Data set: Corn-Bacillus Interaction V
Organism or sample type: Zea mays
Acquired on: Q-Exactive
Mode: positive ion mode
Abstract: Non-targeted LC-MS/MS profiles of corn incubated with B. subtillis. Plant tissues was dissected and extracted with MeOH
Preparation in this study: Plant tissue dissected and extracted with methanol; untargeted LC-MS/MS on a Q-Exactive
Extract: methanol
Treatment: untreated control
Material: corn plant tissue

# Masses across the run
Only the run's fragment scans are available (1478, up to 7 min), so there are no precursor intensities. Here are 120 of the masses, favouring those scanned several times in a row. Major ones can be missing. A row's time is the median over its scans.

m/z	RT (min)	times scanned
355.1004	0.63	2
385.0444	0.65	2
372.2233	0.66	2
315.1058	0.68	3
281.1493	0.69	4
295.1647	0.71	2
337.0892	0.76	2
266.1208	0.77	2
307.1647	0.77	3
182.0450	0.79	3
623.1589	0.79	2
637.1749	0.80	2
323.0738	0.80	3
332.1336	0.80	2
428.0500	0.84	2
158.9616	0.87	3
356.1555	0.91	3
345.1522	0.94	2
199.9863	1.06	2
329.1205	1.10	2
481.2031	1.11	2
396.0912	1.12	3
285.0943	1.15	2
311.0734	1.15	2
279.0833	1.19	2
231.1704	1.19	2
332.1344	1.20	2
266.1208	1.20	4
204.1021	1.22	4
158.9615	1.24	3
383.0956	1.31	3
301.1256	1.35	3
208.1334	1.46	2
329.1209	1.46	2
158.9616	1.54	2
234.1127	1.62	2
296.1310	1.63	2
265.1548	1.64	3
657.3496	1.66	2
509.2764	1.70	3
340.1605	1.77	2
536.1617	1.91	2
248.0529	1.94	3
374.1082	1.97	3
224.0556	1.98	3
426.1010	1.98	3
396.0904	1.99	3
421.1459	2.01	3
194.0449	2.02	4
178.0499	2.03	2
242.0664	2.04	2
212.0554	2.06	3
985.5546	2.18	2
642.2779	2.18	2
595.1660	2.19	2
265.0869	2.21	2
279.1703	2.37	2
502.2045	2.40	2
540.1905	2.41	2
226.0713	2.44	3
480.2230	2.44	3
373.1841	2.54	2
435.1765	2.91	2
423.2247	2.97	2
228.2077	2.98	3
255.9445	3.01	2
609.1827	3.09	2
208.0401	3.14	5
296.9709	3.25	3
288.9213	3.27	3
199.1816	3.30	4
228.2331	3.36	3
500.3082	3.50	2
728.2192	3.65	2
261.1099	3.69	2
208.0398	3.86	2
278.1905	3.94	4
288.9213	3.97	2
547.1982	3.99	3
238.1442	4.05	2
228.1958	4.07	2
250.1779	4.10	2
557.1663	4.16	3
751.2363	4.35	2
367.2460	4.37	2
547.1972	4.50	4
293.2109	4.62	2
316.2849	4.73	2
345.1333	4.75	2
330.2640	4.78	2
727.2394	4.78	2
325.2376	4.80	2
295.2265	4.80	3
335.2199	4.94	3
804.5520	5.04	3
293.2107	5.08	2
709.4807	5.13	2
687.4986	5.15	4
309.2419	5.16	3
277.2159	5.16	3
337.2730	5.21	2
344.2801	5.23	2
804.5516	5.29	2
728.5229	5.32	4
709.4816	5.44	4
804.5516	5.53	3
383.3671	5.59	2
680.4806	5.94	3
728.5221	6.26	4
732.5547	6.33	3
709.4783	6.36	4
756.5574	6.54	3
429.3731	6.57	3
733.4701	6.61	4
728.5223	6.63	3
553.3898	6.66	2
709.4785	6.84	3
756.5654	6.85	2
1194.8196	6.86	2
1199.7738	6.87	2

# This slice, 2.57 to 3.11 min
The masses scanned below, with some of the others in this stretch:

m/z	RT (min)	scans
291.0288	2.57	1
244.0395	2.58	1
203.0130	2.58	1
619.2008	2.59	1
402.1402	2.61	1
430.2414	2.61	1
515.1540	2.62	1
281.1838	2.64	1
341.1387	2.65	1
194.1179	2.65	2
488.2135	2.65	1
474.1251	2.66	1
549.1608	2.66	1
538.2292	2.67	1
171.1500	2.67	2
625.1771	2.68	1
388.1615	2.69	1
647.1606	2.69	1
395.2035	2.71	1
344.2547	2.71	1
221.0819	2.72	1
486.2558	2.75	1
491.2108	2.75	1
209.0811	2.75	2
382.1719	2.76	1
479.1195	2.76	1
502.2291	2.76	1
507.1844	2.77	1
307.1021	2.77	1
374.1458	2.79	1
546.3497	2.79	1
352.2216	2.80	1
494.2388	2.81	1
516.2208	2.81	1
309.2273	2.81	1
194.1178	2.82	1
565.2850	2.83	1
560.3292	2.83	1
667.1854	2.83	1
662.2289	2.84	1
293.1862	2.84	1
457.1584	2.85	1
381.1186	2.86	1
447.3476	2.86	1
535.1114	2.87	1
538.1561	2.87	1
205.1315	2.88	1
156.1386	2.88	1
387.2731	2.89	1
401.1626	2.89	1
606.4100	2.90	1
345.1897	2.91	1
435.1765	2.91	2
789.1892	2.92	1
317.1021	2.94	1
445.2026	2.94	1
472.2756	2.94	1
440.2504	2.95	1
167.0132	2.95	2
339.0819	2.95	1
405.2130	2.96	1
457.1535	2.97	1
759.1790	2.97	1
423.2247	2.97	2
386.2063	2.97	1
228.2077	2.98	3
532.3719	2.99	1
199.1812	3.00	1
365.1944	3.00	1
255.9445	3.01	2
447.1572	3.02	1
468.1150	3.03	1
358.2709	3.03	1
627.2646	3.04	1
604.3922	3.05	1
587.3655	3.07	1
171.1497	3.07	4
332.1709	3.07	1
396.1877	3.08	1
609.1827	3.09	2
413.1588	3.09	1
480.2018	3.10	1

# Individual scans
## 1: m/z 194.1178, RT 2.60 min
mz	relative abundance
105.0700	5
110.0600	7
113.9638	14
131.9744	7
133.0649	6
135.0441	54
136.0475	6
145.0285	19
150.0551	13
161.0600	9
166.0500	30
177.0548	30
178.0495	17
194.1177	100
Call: Losses from the precursor: C3H9N to 135.0441. Assigned ions: 150.0551 C8H8NO2+, 135.0441 C8H7O2+. Ion formula probably C11H16NO2+.

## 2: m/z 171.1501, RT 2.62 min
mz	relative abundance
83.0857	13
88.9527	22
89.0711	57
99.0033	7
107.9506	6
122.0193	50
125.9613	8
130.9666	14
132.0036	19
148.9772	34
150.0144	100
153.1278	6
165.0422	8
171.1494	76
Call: By mass alone: 89.0711 C3H9N2O+, 83.0857 C6H11+.

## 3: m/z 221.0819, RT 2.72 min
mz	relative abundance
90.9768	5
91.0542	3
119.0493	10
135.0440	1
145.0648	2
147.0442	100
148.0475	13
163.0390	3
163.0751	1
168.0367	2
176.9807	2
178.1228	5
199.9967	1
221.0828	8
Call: The ion is C12H13O4+.

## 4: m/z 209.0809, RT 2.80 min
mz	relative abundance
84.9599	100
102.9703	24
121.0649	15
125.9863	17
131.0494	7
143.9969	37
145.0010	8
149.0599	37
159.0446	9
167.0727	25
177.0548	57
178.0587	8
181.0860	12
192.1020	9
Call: Losses from the precursor: CO to 181.0860, CH4O to 177.0548, C2H4O2 to 149.0599. Fragment formulas: 177.0548 C10H9O3+, 149.0599 C9H9O2+, 121.0649 C8H9O+. The ion is C11H13O4+. Much of the strong signal is not assigned to this ion.

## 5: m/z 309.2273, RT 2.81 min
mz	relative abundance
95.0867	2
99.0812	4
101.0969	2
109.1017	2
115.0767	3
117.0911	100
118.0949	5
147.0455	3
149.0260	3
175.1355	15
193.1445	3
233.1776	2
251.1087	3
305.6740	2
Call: C15H33O6+; most likely C15H32O6 as [M+H]+. No structure assigned. Likely class: Organooxygen compounds. This scan alone may not settle the call.
Candidates for C15H32O6 [M+H]+, with the chance of each:
0.20 PPG (5), CC(O)COC(C)COC(C)COC(C)COC(C)CO
0.07 OCCCOCCCOCCCOCCCOCCCO
0.03 CC(O)COCC(C)OC(C)COCC(C)OC(C)CO
0.70 none of these

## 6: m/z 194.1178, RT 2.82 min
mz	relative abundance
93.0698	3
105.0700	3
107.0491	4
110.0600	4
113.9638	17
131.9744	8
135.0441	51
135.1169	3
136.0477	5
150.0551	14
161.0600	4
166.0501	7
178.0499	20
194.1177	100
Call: Losses from the precursor: C3H9N to 135.0441. C11H16NO2+; most likely C11H15NO2 as [M+H]+. No structure assigned.

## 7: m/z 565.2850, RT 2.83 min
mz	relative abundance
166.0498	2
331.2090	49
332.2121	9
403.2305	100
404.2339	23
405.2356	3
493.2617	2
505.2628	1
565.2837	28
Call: Losses from the precursor: C6H10O5 to 403.2305. Formula candidates: C31H41N4O4S+, score 0.11.

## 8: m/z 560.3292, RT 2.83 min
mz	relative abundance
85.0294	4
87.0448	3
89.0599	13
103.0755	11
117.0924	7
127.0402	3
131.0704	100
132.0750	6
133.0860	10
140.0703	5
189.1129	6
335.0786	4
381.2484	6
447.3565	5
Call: Ion formula probably C24H50NO13+.

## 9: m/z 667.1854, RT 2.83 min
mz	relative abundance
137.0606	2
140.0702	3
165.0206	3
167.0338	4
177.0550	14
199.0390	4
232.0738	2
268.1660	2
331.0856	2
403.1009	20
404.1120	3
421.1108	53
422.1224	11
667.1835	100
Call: [M+Na]+ of C28H36O17; a weak lead is COc1cc(C=CC(=O)OC2C(O)C(CO)OC2(COC(C)=O)OC2OC(COC(C)=O)C(O)C(O)C2OC(C)=O)ccc1O or something close to it. Likely class: Carboxylic acids and derivatives.

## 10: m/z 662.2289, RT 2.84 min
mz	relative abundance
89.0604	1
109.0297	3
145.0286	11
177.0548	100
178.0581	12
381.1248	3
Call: Elutes with scan 9, and together they fit one molecule, C28H36O17, as [M+Na]+ there and [M+NH4]+ here. The ion is then C28H40NO17+.

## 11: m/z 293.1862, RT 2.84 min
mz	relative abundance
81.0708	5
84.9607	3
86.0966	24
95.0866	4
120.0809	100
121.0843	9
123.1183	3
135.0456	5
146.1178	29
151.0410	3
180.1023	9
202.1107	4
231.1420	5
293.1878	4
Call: C16H25N2O3+; most likely C16H24N2O3 as [M+H]+. No structure assigned. Likely class: Carboxylic acids and derivatives.
Candidates for C16H24N2O3 [M+H]+, with the chance of each:
0.46 COC(=O)C(CC(C)C)NC(=O)C(N)Cc1ccccc1
0.07 COC(=O)C(Cc1ccccc1)NC(=O)C(N)CC(C)C
0.03 CCC(C)C(NC(=O)C(N)Cc1ccccc1)C(=O)OC (in silico)
0.44 none of these

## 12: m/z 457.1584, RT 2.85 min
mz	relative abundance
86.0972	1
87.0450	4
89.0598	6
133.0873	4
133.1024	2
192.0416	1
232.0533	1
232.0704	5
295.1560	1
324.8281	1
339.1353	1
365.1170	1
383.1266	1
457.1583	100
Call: C21H26N2NaO8+; most likely C21H26N2O8 as [M+Na]+. No structure assigned. Likely class: Benzene and substituted derivatives. Another ion of the same compound would help confirm this.

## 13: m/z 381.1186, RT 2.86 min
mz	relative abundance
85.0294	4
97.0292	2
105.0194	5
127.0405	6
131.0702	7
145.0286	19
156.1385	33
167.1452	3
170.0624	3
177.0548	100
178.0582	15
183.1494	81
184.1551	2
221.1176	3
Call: Assigned ions: 177.0548 C10H9O3+, 145.0286 C9H5O2+. Ion formula probably C18H21O9+. Much of the strong signal is not assigned to this ion.

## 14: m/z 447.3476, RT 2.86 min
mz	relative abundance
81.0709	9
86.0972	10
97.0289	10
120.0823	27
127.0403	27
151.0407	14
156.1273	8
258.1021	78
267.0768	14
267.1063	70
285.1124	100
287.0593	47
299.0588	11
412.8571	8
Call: By mass alone: 97.0289 C5H5O2+.

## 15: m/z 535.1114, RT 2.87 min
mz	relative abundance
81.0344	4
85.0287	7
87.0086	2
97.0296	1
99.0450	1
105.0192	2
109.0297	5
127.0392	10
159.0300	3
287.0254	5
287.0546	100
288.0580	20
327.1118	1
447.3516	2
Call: Assigned product ions: 287.0546 C15H11O6+, 287.0254 C7H11O12+, 127.0392 C6H7O3+, 85.0287 C4H5O2+, 81.0344 C5H5O+. [M+H]+ of C24H22O14; probably UNII-Y21Y84KXUM, O=C(O)CC(=O)OCC1OC(Oc2c(-c3ccc(O)cc3)oc3cc(O)cc(O)c3c2=O)C(O)C(O)C1O or a near isomer. Likely class: Flavonoids.

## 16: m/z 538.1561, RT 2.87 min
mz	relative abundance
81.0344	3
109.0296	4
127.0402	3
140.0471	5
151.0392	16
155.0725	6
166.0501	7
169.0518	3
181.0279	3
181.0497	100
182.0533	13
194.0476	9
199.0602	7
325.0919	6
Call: Assigned ions: 199.0602 C9H11O5+, 181.0497 C9H9O4+, 151.0392 C8H7O3+. The ion is C24H28NO13+.

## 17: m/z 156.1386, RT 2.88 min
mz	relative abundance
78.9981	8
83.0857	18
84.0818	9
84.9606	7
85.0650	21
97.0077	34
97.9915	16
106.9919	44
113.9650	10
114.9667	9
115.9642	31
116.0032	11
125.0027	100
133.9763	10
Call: The ion is C9H18NO+. May be an in-source fragment. Much of the strong signal is not assigned to this ion.

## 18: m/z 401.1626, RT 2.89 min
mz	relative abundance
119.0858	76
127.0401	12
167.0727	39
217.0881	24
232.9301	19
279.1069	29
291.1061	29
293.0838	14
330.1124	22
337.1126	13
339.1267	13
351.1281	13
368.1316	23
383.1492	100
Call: By mass alone: 119.0858 C9H11+.

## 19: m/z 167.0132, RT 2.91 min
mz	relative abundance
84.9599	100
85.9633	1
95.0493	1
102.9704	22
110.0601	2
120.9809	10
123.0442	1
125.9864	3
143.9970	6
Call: Likely inorganic or metal-containing ion.

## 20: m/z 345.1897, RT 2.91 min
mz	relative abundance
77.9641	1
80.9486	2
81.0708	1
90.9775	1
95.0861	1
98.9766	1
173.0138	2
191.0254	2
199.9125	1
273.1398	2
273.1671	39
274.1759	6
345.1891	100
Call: C15H30NaO7+; most likely C15H30O7 as [M+Na]+. No structure assigned.
Candidates for C15H30O7 [M+Na]+, with the chance of each:
0.48 CCCCOCCOCCOCCOCCOCCC(=O)O
0.08 CC(O)COC(C)COC(C)COC(C)COCCC(=O)O
0.44 none of these

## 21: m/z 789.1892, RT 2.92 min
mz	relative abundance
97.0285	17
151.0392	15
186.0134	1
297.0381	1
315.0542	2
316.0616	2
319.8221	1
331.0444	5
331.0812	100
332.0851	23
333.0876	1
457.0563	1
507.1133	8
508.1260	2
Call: Assigned product ions: 507.1133 C23H23O13+, 331.0812 C17H15O7+, 331.0444 C16H11O8+, 151.0392 C8H7O3+, 97.0285 C5H5O2+. C36H37O20+; most likely C36H36O20 as [M+H]+. No structure assigned.

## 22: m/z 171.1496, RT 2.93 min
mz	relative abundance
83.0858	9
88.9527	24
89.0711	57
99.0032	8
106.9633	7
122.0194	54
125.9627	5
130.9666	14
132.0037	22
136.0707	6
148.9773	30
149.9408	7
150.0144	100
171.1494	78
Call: Ion formula probably C9H19N2O+. This spectrum alone may not be enough to confirm it. Much of the strong signal is not assigned to this ion.

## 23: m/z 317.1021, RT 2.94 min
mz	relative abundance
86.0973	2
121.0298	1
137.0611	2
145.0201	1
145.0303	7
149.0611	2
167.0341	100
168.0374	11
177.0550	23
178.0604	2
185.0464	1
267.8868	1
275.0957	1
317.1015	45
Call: C17H17O6+; most likely C17H16O6 as [M+H]+. No structure assigned. This scan alone may not settle the call.

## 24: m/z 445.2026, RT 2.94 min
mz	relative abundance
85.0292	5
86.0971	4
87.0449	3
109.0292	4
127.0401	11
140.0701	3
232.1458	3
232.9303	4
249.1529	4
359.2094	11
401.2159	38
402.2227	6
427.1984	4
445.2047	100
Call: Ion formula probably C19H34NaO10+. Another ion of the same compound would help confirm this.

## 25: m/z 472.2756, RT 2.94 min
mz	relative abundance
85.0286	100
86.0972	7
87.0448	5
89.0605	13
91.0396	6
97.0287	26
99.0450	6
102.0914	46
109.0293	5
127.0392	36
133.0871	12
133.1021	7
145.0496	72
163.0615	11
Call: Assigned product ions: 145.0496 C6H9O4+, 127.0392 C6H7O3+, 97.0287 C5H5O2+, 85.0286 C4H5O2+. Ion formula probably C20H42NO11+.

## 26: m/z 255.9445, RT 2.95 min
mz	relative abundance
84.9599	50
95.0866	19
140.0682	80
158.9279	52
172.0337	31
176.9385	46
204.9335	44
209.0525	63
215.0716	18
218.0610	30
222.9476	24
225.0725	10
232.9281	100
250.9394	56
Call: Likely inorganic or metal-containing ion.

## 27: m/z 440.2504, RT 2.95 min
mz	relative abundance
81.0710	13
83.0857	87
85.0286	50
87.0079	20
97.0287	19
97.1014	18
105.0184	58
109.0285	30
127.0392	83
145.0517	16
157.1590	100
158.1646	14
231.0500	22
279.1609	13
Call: C19H38NO10+; most likely C19H34O10 as [M+NH4]+. No structure assigned.

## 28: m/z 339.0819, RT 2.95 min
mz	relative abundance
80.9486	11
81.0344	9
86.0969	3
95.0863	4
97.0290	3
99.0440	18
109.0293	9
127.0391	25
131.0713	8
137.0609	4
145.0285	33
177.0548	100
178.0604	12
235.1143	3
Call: By mass alone: 127.0391 C6H7O3+, 99.0440 C5H7O2+.

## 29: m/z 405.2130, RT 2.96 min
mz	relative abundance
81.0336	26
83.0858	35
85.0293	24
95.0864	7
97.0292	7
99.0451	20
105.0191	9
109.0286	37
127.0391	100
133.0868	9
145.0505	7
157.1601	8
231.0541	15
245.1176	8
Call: Elutes with scan 27, and the two masses fit one molecule, C19H34O10, as [M+NH4]+ there and [M+H-H2O]+ here. The ion is then C19H33O9+.
Candidates for C19H32O9 [M+H]+, with the chance of each:
0.10 CC(C)=CCCC(C)CCOC1OC(COC(=O)CC(=O)O)C(O)C(O)C1O
0.90 none of these

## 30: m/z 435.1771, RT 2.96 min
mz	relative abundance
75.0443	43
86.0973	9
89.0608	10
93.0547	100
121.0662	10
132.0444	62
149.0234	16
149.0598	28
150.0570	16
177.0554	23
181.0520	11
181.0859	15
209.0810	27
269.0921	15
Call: Elutes with scan 12, and the two masses fit one molecule, C21H26N2O8, as [M+Na]+ there and [M+H]+ here. That would make the ion C21H27N2O8+.
Candidates for C21H26N2O8 [M+H]+, with the chance of each:
0.15 O=C(Nc1ccc(Cc2ccc(NC(=O)OCC(O)CO)cc2)cc1)OCC(O)CO (in silico)
0.85 none of these

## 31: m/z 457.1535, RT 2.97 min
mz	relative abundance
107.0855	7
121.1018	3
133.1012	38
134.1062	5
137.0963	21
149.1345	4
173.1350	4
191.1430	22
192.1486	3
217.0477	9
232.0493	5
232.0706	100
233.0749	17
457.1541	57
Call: By mass alone: 137.0963 C9H13O+, 133.1012 C10H13+, 107.0855 C8H11+.

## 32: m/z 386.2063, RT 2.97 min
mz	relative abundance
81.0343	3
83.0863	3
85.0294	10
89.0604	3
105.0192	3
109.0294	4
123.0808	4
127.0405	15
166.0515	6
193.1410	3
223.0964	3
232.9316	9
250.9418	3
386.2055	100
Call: By mass alone: 123.0808 C8H11O+, 89.0604 C4H9O2+. Commonly read as 89.0604 (polyethylene glycol unit), though other structures fit.

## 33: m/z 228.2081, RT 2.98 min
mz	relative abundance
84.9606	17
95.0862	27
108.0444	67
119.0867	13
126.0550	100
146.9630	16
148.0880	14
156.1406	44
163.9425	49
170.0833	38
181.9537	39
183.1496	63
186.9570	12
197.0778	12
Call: Losses from the precursor: C2H7N to 183.1496. Ion formula probably C12H26N3O+. This scan alone may not settle the call.

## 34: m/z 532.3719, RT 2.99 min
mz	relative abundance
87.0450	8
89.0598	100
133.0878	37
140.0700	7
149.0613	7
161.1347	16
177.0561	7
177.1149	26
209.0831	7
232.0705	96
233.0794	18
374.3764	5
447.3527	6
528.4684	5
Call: Ion formula probably C24H54NO11+. This scan alone may not settle the call.

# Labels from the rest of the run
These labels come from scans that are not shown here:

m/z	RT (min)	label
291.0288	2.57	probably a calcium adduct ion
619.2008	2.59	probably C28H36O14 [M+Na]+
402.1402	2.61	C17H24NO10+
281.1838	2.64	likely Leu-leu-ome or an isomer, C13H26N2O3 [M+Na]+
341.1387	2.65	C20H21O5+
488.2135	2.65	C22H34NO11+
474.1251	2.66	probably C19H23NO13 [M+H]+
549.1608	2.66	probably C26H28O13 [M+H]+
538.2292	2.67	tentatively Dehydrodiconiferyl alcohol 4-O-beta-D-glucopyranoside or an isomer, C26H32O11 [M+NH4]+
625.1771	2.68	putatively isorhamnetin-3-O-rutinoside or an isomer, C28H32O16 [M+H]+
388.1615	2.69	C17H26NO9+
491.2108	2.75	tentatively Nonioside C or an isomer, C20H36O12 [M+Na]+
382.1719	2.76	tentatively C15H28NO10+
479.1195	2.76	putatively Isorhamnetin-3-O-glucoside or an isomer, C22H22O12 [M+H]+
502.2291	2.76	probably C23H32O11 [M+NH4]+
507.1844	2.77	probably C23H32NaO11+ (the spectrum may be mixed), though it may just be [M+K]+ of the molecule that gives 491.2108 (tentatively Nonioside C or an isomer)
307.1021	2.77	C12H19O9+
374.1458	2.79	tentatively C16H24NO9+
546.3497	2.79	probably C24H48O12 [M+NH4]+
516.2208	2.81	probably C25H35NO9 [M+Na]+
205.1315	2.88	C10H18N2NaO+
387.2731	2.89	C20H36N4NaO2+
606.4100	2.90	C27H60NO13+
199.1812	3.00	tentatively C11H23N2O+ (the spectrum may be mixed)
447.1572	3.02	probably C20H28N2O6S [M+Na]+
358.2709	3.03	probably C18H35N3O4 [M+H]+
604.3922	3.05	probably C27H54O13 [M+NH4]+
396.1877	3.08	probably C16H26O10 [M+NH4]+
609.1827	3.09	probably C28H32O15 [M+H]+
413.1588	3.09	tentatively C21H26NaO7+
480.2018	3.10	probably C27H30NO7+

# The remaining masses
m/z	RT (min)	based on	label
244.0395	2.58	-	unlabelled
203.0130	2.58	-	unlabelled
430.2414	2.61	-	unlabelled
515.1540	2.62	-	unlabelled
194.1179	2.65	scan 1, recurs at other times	tentatively C11H16NO2+ (perhaps background, or a peak's tail)
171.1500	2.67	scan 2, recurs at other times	unlabelled (perhaps background, or a peak's tail)
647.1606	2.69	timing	probably [M+Na]+ of the molecule that gives 625.1771 (putatively isorhamnetin-3-O-rutinoside or an isomer)
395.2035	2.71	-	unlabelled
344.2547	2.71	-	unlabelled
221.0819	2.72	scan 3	C12H13O4+
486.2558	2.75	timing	probably [M+NH4]+ of the molecule that gives 491.2108 (tentatively Nonioside C or an isomer)
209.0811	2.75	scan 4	probably C11H13O4+ (the spectrum may be mixed)
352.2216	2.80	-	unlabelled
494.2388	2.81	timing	probably [M+H]+ of the molecule that gives 516.2208 (C25H35NO9)
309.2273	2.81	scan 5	probably C15H32O6 [M+H]+
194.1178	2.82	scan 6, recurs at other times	probably C11H15NO2 [M+H]+ (perhaps background, or a peak's tail)
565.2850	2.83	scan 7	unlabelled
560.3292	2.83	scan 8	tentatively C24H50NO13+
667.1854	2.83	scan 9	tentatively COc1cc(C=CC(=O)OC2C(O)C(CO)OC2(COC(C)=O)OC2OC(COC(C)=O)C(O)C(O)C2OC(C)=O)ccc1O or an isomer, C28H36O17 [M+Na]+
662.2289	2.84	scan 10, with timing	probably [M+NH4]+ of the molecule that gives 667.1854 (C28H36O17)
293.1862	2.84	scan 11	probably C16H24N2O3 [M+H]+
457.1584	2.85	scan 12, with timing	probably [M+Na]+ of the molecule that gives 435.1765 (C21H26N2O8)
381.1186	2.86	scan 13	tentatively C18H21O9+ (the spectrum may be mixed)
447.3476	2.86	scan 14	unlabelled
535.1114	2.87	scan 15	likely UNII-Y21Y84KXUM or an isomer, C24H22O14 [M+H]+
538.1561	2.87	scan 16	C24H28NO13+
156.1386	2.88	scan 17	probably C9H18NO+ (the spectrum may be mixed)
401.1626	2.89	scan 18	unlabelled
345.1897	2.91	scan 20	probably C15H30O7 [M+Na]+
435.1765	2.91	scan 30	probably C21H26N2O8 [M+H]+
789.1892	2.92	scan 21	probably C36H36O20 [M+H]+
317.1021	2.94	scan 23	probably C17H16O6 [M+H]+
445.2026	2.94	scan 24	tentatively C19H34NaO10+
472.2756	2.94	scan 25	tentatively C20H42NO11+
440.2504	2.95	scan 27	probably C19H34O10 [M+NH4]+
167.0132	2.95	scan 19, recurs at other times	probably an inorganic or metal-containing ion (perhaps background, or a peak's tail)
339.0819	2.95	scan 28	unlabelled
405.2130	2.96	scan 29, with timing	probably [M+H-H2O]+ of the molecule that gives 440.2504 (C19H34O10)
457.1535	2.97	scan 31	unlabelled
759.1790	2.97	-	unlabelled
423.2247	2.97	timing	probably [M+H]+ of the molecule that gives 440.2504 (C19H34O10)
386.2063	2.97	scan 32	unlabelled
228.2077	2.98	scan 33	tentatively C12H26N3O+
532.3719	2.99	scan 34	tentatively C24H54NO11+
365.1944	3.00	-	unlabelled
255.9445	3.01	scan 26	probably an inorganic or metal-containing ion
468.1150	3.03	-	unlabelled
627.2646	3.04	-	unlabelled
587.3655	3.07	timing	probably [M+H]+ of the molecule that gives 604.3922 (C27H54O13)
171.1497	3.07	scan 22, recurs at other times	tentatively C9H19N2O+ (the spectrum may be mixed) (perhaps background, or a peak's tail)
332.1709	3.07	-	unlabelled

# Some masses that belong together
- At 2.68 min, 2 masses probably come from one molecule, putatively isorhamnetin-3-O-rutinoside or an isomer (C28H32O16): 625.1771 [M+H]+ and 647.1606 [M+Na]+.
- At 2.75 min, 2 masses probably come from one molecule, tentatively Nonioside C or an isomer (C20H36O12): 491.2108 [M+Na]+ and 486.2558 [M+NH4]+.
- At 2.81 min, 2 masses probably come from one molecule, C25H35NO9: 516.2208 [M+Na]+ and 494.2388 [M+H]+.
- At 2.83 min, 2 masses probably come from one molecule, tentatively COc1cc(C=CC(=O)OC2C(O)C(CO)OC2(COC(C)=O)OC2OC(COC(C)=O)C(O)C(O)C2OC(C)=O)ccc1O or an isomer (C28H36O17): 667.1854 [M+Na]+ and 662.2289 [M+NH4]+.
- At 2.91 min, 2 masses probably come from one molecule, C21H26N2O8: 435.1765 [M+H]+ and 457.1584 [M+Na]+.
- At 2.95 min, 3 masses probably come from one molecule, C19H34O10: 440.2504 [M+NH4]+, 423.2247 [M+H]+ and 405.2130 [M+H-H2O]+.
- At 3.05 min, 2 masses probably come from one molecule, C27H54O13: 604.3922 [M+NH4]+ and 587.3655 [M+H]+.